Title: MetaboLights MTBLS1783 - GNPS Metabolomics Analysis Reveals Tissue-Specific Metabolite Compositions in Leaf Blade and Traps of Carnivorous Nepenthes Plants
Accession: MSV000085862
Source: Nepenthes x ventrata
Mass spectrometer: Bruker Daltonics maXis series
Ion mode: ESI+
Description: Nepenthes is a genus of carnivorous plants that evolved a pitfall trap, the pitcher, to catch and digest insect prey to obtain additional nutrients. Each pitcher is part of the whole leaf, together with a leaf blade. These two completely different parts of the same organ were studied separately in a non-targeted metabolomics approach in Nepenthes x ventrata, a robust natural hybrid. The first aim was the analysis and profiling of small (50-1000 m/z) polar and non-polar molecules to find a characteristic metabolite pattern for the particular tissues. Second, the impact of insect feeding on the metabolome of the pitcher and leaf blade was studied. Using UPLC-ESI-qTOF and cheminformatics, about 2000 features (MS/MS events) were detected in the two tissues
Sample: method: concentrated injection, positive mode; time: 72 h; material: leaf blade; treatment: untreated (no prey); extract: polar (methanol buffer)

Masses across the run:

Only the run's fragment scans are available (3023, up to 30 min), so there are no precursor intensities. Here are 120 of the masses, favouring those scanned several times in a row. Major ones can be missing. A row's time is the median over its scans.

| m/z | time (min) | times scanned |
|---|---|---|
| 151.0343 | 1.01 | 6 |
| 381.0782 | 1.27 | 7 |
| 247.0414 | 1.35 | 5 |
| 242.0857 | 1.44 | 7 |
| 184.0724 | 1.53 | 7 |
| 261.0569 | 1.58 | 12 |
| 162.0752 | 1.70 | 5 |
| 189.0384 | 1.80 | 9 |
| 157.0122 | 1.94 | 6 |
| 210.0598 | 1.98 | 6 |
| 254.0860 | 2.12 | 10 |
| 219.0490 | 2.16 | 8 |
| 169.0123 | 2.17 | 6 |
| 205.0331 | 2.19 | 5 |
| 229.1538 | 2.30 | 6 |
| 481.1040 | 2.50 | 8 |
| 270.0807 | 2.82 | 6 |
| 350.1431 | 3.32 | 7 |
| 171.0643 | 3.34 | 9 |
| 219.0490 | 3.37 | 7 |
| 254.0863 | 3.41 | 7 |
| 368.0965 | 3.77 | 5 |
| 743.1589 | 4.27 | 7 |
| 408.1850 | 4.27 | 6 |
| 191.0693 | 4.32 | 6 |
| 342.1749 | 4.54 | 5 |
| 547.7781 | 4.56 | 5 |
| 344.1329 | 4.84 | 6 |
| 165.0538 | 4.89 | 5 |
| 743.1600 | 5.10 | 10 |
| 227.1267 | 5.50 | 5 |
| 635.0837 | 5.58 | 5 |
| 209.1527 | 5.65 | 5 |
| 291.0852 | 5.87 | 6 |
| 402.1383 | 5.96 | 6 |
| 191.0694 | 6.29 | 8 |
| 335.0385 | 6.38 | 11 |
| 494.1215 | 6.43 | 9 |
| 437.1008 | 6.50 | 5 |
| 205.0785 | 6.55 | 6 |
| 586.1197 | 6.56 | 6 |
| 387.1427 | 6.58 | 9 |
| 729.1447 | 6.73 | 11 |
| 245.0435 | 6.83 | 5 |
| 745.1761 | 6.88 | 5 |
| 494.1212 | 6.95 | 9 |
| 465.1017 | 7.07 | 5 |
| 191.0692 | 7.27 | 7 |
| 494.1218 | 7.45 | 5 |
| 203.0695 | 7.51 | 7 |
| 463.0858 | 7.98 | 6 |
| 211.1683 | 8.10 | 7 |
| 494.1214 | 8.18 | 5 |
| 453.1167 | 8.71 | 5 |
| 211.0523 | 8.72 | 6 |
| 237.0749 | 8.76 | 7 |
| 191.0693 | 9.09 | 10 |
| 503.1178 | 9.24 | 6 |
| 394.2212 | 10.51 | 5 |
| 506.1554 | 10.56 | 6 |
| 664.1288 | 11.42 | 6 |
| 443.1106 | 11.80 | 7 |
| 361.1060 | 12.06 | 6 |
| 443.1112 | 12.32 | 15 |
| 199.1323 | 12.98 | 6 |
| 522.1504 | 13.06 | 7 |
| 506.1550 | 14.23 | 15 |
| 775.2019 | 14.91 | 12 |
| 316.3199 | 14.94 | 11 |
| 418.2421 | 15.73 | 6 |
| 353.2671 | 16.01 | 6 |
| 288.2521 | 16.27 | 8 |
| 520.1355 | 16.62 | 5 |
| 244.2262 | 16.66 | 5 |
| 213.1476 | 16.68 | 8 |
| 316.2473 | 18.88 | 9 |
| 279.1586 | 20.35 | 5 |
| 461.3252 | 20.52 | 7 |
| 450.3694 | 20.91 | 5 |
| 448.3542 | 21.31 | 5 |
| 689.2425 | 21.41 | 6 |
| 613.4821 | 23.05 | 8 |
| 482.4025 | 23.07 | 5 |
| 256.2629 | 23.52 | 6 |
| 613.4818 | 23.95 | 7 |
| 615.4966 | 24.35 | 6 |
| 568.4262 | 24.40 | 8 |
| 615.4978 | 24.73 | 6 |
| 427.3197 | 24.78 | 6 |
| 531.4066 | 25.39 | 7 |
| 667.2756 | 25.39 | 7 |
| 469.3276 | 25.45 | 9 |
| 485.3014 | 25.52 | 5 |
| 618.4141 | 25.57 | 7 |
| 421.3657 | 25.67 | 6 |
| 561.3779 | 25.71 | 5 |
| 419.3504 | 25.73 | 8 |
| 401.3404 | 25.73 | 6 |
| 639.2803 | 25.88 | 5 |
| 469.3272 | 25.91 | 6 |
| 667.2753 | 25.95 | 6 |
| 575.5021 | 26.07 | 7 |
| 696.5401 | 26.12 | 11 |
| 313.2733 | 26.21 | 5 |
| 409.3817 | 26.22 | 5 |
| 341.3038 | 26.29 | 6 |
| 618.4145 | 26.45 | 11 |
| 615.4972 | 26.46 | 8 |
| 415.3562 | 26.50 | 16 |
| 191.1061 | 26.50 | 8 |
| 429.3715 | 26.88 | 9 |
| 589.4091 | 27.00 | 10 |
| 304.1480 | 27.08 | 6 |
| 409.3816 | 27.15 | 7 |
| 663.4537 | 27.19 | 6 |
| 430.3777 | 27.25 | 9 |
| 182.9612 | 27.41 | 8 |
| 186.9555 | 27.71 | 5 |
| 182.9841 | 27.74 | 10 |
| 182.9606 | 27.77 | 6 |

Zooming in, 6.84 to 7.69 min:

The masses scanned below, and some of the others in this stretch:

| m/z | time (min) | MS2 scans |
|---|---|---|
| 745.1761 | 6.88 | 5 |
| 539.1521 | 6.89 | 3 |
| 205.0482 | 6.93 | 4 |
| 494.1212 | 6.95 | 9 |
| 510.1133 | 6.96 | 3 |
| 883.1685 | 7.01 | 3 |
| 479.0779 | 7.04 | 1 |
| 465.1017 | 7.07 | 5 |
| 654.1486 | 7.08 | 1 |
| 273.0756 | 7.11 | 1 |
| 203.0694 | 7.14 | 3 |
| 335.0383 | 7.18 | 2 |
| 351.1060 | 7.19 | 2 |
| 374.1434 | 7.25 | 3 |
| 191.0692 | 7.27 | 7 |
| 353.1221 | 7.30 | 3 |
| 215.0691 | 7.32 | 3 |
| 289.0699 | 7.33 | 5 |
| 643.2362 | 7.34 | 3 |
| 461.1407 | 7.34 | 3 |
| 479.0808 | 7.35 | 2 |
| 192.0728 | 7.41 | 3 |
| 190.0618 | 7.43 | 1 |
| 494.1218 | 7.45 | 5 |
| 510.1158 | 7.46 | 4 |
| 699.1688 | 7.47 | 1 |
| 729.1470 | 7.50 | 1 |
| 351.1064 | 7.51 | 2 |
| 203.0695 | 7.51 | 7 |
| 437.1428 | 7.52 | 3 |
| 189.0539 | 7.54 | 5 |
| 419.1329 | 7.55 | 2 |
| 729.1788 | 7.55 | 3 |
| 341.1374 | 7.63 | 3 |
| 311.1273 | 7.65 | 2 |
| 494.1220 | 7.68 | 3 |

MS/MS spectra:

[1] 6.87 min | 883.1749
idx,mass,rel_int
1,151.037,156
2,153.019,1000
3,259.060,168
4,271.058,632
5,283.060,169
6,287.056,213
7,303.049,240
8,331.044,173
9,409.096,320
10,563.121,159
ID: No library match. No formula scored well.

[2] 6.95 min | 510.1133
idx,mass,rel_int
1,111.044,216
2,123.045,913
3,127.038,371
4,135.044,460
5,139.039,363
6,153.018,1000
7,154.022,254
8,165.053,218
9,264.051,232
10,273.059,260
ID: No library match. No formula scored well. Small ions: 139.039 C7H7O3+, 111.044 C6H7O2+.

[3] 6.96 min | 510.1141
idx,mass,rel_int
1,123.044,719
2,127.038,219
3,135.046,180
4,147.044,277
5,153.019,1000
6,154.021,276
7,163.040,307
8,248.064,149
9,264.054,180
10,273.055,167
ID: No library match. No formula scored well. Small ions: 123.044 C7H7O2+.

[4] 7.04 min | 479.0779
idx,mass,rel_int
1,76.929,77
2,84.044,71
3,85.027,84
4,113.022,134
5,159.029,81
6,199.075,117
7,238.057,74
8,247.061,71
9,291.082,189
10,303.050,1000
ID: Tentatively Quercetin-3-O-glucuronide, O=C(O)C1OC(Oc2c(-c3ccc(O)c(O)c3)oc3cc(O)cc(O)c3c2=O)C(O)C(O)C1O or a related isomer (C21H18O13, [M+H]+). This scan alone may not settle the call.
Candidates for C21H18O13 [M+H]+, with the chance of each: Quercetin-3-O-glucuronide, O=C(O)C1OC(Oc2c(-c3ccc(O)c(O)c3)oc3cc(O)cc(O)c3c2=O)C(O)C(O)C1O (0.21); something else (0.79)

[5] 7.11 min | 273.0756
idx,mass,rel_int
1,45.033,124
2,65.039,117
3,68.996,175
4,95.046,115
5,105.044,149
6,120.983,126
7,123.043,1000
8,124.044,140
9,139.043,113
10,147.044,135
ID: Tentative composition C15H13O5+.

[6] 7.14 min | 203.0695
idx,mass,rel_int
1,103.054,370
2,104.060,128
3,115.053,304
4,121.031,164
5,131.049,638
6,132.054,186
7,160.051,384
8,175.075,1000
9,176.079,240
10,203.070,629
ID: Tentative composition C12H11O3+. The call may need more than this one scan.

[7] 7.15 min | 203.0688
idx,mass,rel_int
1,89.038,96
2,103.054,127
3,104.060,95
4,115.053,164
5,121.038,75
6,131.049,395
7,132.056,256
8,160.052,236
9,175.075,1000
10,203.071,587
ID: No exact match. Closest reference: 3,4-Dimethoxycinnamic acid, COc1ccc(C=CC(=O)O)cc1OC ([M+H-H2O]+ 191.0703), shifted by +12.0000 (+C). Ion formula C12H11O3+. The formula is firmer than the structure.

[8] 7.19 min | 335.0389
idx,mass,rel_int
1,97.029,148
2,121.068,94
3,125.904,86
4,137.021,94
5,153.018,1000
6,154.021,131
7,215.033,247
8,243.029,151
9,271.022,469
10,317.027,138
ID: Likely formula C15H10O9 ([M+H]+, ion C15H11O9+). This scan alone may not settle the call.

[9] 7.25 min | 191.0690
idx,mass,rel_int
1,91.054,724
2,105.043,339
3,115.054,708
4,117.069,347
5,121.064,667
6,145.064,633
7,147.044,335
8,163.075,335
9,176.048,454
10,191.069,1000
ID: Likely formula C11H10O3 ([M+H]+, ion C11H11O3+).

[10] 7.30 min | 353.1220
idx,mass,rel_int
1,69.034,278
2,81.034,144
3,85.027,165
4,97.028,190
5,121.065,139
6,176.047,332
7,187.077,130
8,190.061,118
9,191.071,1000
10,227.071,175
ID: Likely formula C17H20O8 ([M+H]+, ion C17H21O8+).

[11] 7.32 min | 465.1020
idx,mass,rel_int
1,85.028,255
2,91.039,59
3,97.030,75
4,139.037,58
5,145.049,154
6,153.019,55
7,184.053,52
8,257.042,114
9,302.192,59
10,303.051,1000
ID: Composition C21H21O12+; not identified further. Likely class: Flavonoids.

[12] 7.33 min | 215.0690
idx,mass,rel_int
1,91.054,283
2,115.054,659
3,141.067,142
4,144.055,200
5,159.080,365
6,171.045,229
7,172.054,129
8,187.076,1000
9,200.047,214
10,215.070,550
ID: Composition C13H11O3+; not identified further. This scan alone may not settle the call.

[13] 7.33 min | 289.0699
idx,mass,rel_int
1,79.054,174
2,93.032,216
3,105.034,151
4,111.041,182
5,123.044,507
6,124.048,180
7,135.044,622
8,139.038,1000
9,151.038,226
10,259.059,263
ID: Likely formula C15H12O6 ([M+H]+, ion C15H13O6+).
Candidates for C15H12O6 [M+H]+, with the chance of each: O=C1Cc2c(O)cc(O)cc2OC1c1ccc(O)c(O)c1 (0.13); 2-(3,4-dihydroxyphenyl)-4H-chromene-4,5,7-triol, Oc1cc(O)c2c(c1)OC(c1ccc(O)c(O)c1)=CC2O (0.06); 4-(5,7-dihydroxy-2H-chromen-3-yl)benzene-1,2,3-triol, Oc1cc(O)c2c(c1)OCC(c1ccc(O)c(O)c1O)=C2 (0.03); something else (0.78)

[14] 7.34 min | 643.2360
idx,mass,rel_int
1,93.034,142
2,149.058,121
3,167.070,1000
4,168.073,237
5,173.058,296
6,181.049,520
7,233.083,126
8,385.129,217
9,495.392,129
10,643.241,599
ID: Tentative composition C33H39O13+. Likely class: Furanoid lignans.

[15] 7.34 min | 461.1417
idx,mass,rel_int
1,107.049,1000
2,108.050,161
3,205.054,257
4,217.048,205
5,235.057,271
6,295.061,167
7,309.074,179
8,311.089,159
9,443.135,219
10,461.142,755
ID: Tentative composition C23H25O10+.

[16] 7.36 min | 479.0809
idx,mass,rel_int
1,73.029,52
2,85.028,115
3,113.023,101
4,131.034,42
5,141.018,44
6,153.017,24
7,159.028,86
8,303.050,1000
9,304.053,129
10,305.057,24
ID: [M+H]+ of Quercetin-3-O-glucuronide (C21H18O13); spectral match. O=C(O)C1OC(Oc2c(-c3ccc(O)c(O)c3)oc3cc(O)cc(O)c3c2=O)C(O)C(O)C1O Regioisomers cannot be ruled out by MS2. Class: Phenylpropanoids and polyketides > Flavonoids.

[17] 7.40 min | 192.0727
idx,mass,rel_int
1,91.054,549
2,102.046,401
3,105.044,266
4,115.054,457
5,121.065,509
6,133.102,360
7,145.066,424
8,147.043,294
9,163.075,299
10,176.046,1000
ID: Likely formula C11H10O3 ([M+H]+, ion C11H11O3+). What was isolated is the M+1 isotope of that ion.

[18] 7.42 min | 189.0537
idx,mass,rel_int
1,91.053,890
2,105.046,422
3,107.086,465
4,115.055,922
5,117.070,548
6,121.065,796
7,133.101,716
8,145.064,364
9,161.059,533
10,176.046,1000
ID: Composition C11H9O3+; not identified further.

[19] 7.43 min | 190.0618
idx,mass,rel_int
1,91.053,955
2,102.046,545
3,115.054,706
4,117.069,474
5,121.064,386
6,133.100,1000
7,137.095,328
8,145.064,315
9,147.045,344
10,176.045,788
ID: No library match. No formula scored well. Small ions: 117.069 C9H9+, 115.054 C9H7+, 91.053 C7H7+. Often a marker: 91.053 (benzyl or tropylium); isomers are possible.

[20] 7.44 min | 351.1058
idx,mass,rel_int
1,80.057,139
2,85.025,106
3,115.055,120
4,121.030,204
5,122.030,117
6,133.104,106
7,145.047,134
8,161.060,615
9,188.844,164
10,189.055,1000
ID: Tentative composition C17H19O8+. This scan alone may not settle the call.

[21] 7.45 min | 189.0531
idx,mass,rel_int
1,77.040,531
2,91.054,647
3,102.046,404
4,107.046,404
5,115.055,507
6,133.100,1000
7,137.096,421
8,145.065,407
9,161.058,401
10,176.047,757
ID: Composition C11H9O3+; not identified further. This scan alone may not settle the call. Some main peaks are unassigned, so the spectrum may be mixed.

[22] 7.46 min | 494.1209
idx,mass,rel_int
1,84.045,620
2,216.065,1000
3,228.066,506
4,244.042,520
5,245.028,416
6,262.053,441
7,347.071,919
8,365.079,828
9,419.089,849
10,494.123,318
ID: Tentative composition C21H24N3O9S+.
Candidates for C21H23N3O9S [M+H]+, with the chance of each: CC1=C(SCC(NC(=O)CCC(N)C(=O)O)C(=O)NCC(=O)O)C(=O)c2c(O)cccc2C1=O (0.12); something else (0.88)

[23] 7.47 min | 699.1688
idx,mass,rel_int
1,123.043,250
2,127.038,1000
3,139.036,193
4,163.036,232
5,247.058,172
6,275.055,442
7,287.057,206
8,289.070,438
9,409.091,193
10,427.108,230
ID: Likely formula C37H30O14 ([M+H]+, ion C37H31O14+). This scan alone may not settle the call.

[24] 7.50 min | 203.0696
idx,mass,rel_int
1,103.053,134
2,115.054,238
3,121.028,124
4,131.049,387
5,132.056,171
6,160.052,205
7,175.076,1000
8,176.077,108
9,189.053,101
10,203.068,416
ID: Level 3: related to the [M+H-H2O]+ ion of 3,4-Dimethoxycinnamic acid, COc1ccc(C=CC(=O)O)cc1OC, with +C (+12.0000 Da). That gives C12H11O3+. The scaffold is a hypothesis.

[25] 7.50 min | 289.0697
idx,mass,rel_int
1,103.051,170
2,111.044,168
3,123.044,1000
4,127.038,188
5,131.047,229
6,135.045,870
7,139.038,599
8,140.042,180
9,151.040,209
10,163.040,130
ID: Composition C15H13O6+; not identified further. This scan alone may not settle the call.

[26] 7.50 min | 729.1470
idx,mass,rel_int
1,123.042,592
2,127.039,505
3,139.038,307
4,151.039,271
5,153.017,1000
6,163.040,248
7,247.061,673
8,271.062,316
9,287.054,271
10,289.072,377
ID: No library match. No formula scored well. Small ions: 127.039 C6H7O3+.

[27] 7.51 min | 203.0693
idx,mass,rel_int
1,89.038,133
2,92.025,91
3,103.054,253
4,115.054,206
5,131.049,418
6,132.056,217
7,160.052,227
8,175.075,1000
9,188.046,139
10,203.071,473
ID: Composition C12H11O3+; not identified further.

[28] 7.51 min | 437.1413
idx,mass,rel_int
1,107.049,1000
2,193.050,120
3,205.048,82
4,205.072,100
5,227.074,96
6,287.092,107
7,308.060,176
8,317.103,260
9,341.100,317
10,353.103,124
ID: Tentatively Nothofagin, O=C(CCc1ccc(O)cc1)c1c(O)cc(O)c(C2OC(CO)C(O)C(O)C2O)c1O or a related isomer (C21H24O10, [M+H]+).
Candidates for C21H24O10 [M+H]+, with the chance of each: Nothofagin, O=C(CCc1ccc(O)cc1)c1c(O)cc(O)c(C2OC(CO)C(O)C(O)C2O)c1O (0.14); Phloridzin, O=C(CCc1ccc(O)cc1)c1c(O)cc(O)cc1OC1OC(CO)C(O)C(O)C1O (0.14); something else (0.72)

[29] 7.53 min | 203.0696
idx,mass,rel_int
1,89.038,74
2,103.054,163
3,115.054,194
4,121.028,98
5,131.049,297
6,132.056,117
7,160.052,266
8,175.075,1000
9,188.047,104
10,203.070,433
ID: Level 3: related to the [M+H-H2O]+ ion of 3,4-Dimethoxycinnamic acid, COc1ccc(C=CC(=O)O)cc1OC, with +C (+12.0000 Da). That gives C12H11O3+. The scaffold is a hypothesis.

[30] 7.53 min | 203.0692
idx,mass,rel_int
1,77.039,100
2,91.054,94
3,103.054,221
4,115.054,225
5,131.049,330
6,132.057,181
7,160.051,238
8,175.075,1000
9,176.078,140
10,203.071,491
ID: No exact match. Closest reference: 3,4-Dimethoxycinnamic acid, COc1ccc(C=CC(=O)O)cc1OC ([M+H-H2O]+ 191.0703), shifted by +12.0000 (+C). Ion formula C12H11O3+. Treat the relationship as a lead only.

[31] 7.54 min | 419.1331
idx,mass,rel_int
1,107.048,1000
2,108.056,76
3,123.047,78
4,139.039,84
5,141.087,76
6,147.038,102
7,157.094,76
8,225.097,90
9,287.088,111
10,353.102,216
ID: Composition C21H23O9+; not identified further. This scan alone may not settle the call.

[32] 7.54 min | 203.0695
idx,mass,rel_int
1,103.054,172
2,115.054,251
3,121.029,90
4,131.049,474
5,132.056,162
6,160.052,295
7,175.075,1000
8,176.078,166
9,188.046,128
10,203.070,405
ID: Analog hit: 3,4-Dimethoxycinnamic acid | COc1ccc(C=CC(=O)O)cc1OC | [M+H-H2O]+ | delta +12.0000 | +C. That gives C12H11O3+. The scaffold is a hypothesis.

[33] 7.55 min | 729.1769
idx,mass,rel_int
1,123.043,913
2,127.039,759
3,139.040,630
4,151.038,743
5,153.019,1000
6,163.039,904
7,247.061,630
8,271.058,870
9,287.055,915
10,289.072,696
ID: Likely formula C38H32O15 ([M+H]+, ion C38H33O15+). Likely class: Flavonoids.

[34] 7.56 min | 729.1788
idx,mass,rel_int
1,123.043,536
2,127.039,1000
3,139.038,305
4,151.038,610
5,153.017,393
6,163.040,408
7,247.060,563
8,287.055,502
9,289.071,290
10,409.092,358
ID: Likely formula C38H32O15 ([M+H]+, ion C38H33O15+). Likely class: Flavonoids.

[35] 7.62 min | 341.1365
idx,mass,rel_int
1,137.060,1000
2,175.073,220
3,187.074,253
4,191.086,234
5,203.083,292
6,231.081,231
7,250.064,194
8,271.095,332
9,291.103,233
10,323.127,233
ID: Tentatively pinoresinol, COc1cc(C2OCC3C(c4ccc(O)c(OC)c4)OCC23)ccc1O or a related isomer (C20H22O6, [M+H-H2O]+).
Candidates for C20H22O6 [M+H-H2O]+, with the chance of each: pinoresinol, COc1cc(C2OCC3C(c4ccc(O)c(OC)c4)OCC23)ccc1O (0.31); COc1ccc(C2OCC3C(c4ccc(OC)c(O)c4)OCC23)cc1O (0.10); COc1ccc(C2OCC3C(c4ccc(O)c(OC)c4)OCC23)cc1O (0.06); COc1cc(C2c3cc(O)c(OC)cc3CC3C(O)OCC23)ccc1O (0.06); something else (0.47)

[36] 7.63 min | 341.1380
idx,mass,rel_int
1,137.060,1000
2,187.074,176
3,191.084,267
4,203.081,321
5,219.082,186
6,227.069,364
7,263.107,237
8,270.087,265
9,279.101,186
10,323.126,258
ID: Composition C20H21O5+; not identified further.

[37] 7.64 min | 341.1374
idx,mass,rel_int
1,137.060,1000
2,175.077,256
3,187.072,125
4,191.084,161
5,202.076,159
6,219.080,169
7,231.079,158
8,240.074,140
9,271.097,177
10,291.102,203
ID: Composition C20H21O5+; not identified further.

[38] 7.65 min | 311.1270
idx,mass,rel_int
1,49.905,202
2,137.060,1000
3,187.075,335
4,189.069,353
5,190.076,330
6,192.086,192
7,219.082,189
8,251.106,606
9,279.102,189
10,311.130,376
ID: Likely formula C19H18O4 ([M+H]+, ion C19H19O4+).
Candidates for C19H18O4 [M+H]+, with the chance of each: COc1ccc(C=C2C(=O)CCc3c(OC)cccc32)cc1O (0.12); COc1ccc2c(c1)CCC(=O)C2=Cc1ccc(OC)c(O)c1 (0.05); COc1ccc2c(c1)CCC(=Cc1ccc(OC)c(O)c1)C2=O (0.05); COc1ccc2c(c1)CCC(=Cc1ccc(O)c(OC)c1)C2=O (0.05); COc1ccc2c(c1)CCC(=O)C2=Cc1ccc(O)c(OC)c1 (0.04); something else (0.69)

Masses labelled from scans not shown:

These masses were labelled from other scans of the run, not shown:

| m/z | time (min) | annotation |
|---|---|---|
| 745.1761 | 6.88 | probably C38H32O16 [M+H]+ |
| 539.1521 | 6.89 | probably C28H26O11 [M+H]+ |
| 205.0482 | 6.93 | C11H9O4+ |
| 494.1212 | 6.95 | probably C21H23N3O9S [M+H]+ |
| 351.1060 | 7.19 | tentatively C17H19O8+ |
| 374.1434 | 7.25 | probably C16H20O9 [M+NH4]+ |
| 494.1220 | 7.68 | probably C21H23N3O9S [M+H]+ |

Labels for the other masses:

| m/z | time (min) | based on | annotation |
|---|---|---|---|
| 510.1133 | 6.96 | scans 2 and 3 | unknown |
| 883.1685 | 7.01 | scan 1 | unknown |
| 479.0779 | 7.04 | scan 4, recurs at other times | tentatively Quercetin-3-O-glucuronide or an isomer, C21H18O13 [M+H]+ (perhaps background, or a peak's tail) |
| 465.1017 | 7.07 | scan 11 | C21H21O12+ |
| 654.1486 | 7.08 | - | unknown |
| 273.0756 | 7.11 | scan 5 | tentatively C15H13O5+ |
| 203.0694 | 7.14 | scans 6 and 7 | tentatively C12H11O3+ |
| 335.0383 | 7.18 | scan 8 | probably C15H10O9 [M+H]+ |
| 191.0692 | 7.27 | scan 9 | probably C11H10O3 [M+H]+ |
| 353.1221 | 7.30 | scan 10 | probably C17H20O8 [M+H]+ |
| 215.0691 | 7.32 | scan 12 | probably C13H11O3+ |
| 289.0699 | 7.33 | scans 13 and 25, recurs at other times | probably C15H12O6 [M+H]+ (perhaps background, or a peak's tail) |
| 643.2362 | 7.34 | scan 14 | tentatively C33H39O13+ |
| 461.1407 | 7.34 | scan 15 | tentatively C23H25O10+ |
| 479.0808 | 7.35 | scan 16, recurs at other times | putatively Quercetin-3-O-glucuronide or an isomer, C21H18O13 [M+H]+ (perhaps background, or a peak's tail) |
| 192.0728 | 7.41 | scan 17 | perhaps an isotope peak of C11H11O3+ |
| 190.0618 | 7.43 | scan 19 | unknown |
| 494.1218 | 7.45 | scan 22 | tentatively C21H24N3O9S+ |
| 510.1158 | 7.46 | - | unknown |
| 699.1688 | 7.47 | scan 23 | probably C37H30O14 [M+H]+ |
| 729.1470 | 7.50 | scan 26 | unknown |
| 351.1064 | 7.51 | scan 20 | tentatively C17H19O8+ |
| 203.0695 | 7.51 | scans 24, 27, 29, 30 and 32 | C12H11O3+ |
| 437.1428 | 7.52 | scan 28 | tentatively Nothofagin or an isomer, C21H24O10 [M+H]+ |
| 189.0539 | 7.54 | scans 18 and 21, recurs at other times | C11H9O3+ (perhaps background, or a peak's tail) |
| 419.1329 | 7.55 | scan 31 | probably C21H23O9+ |
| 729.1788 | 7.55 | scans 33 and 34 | probably C38H32O15 [M+H]+ |
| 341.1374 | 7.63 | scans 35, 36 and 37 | tentatively pinoresinol or an isomer, C20H22O6 [M+H-H2O]+ |
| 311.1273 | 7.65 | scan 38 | probably C19H18O4 [M+H]+ |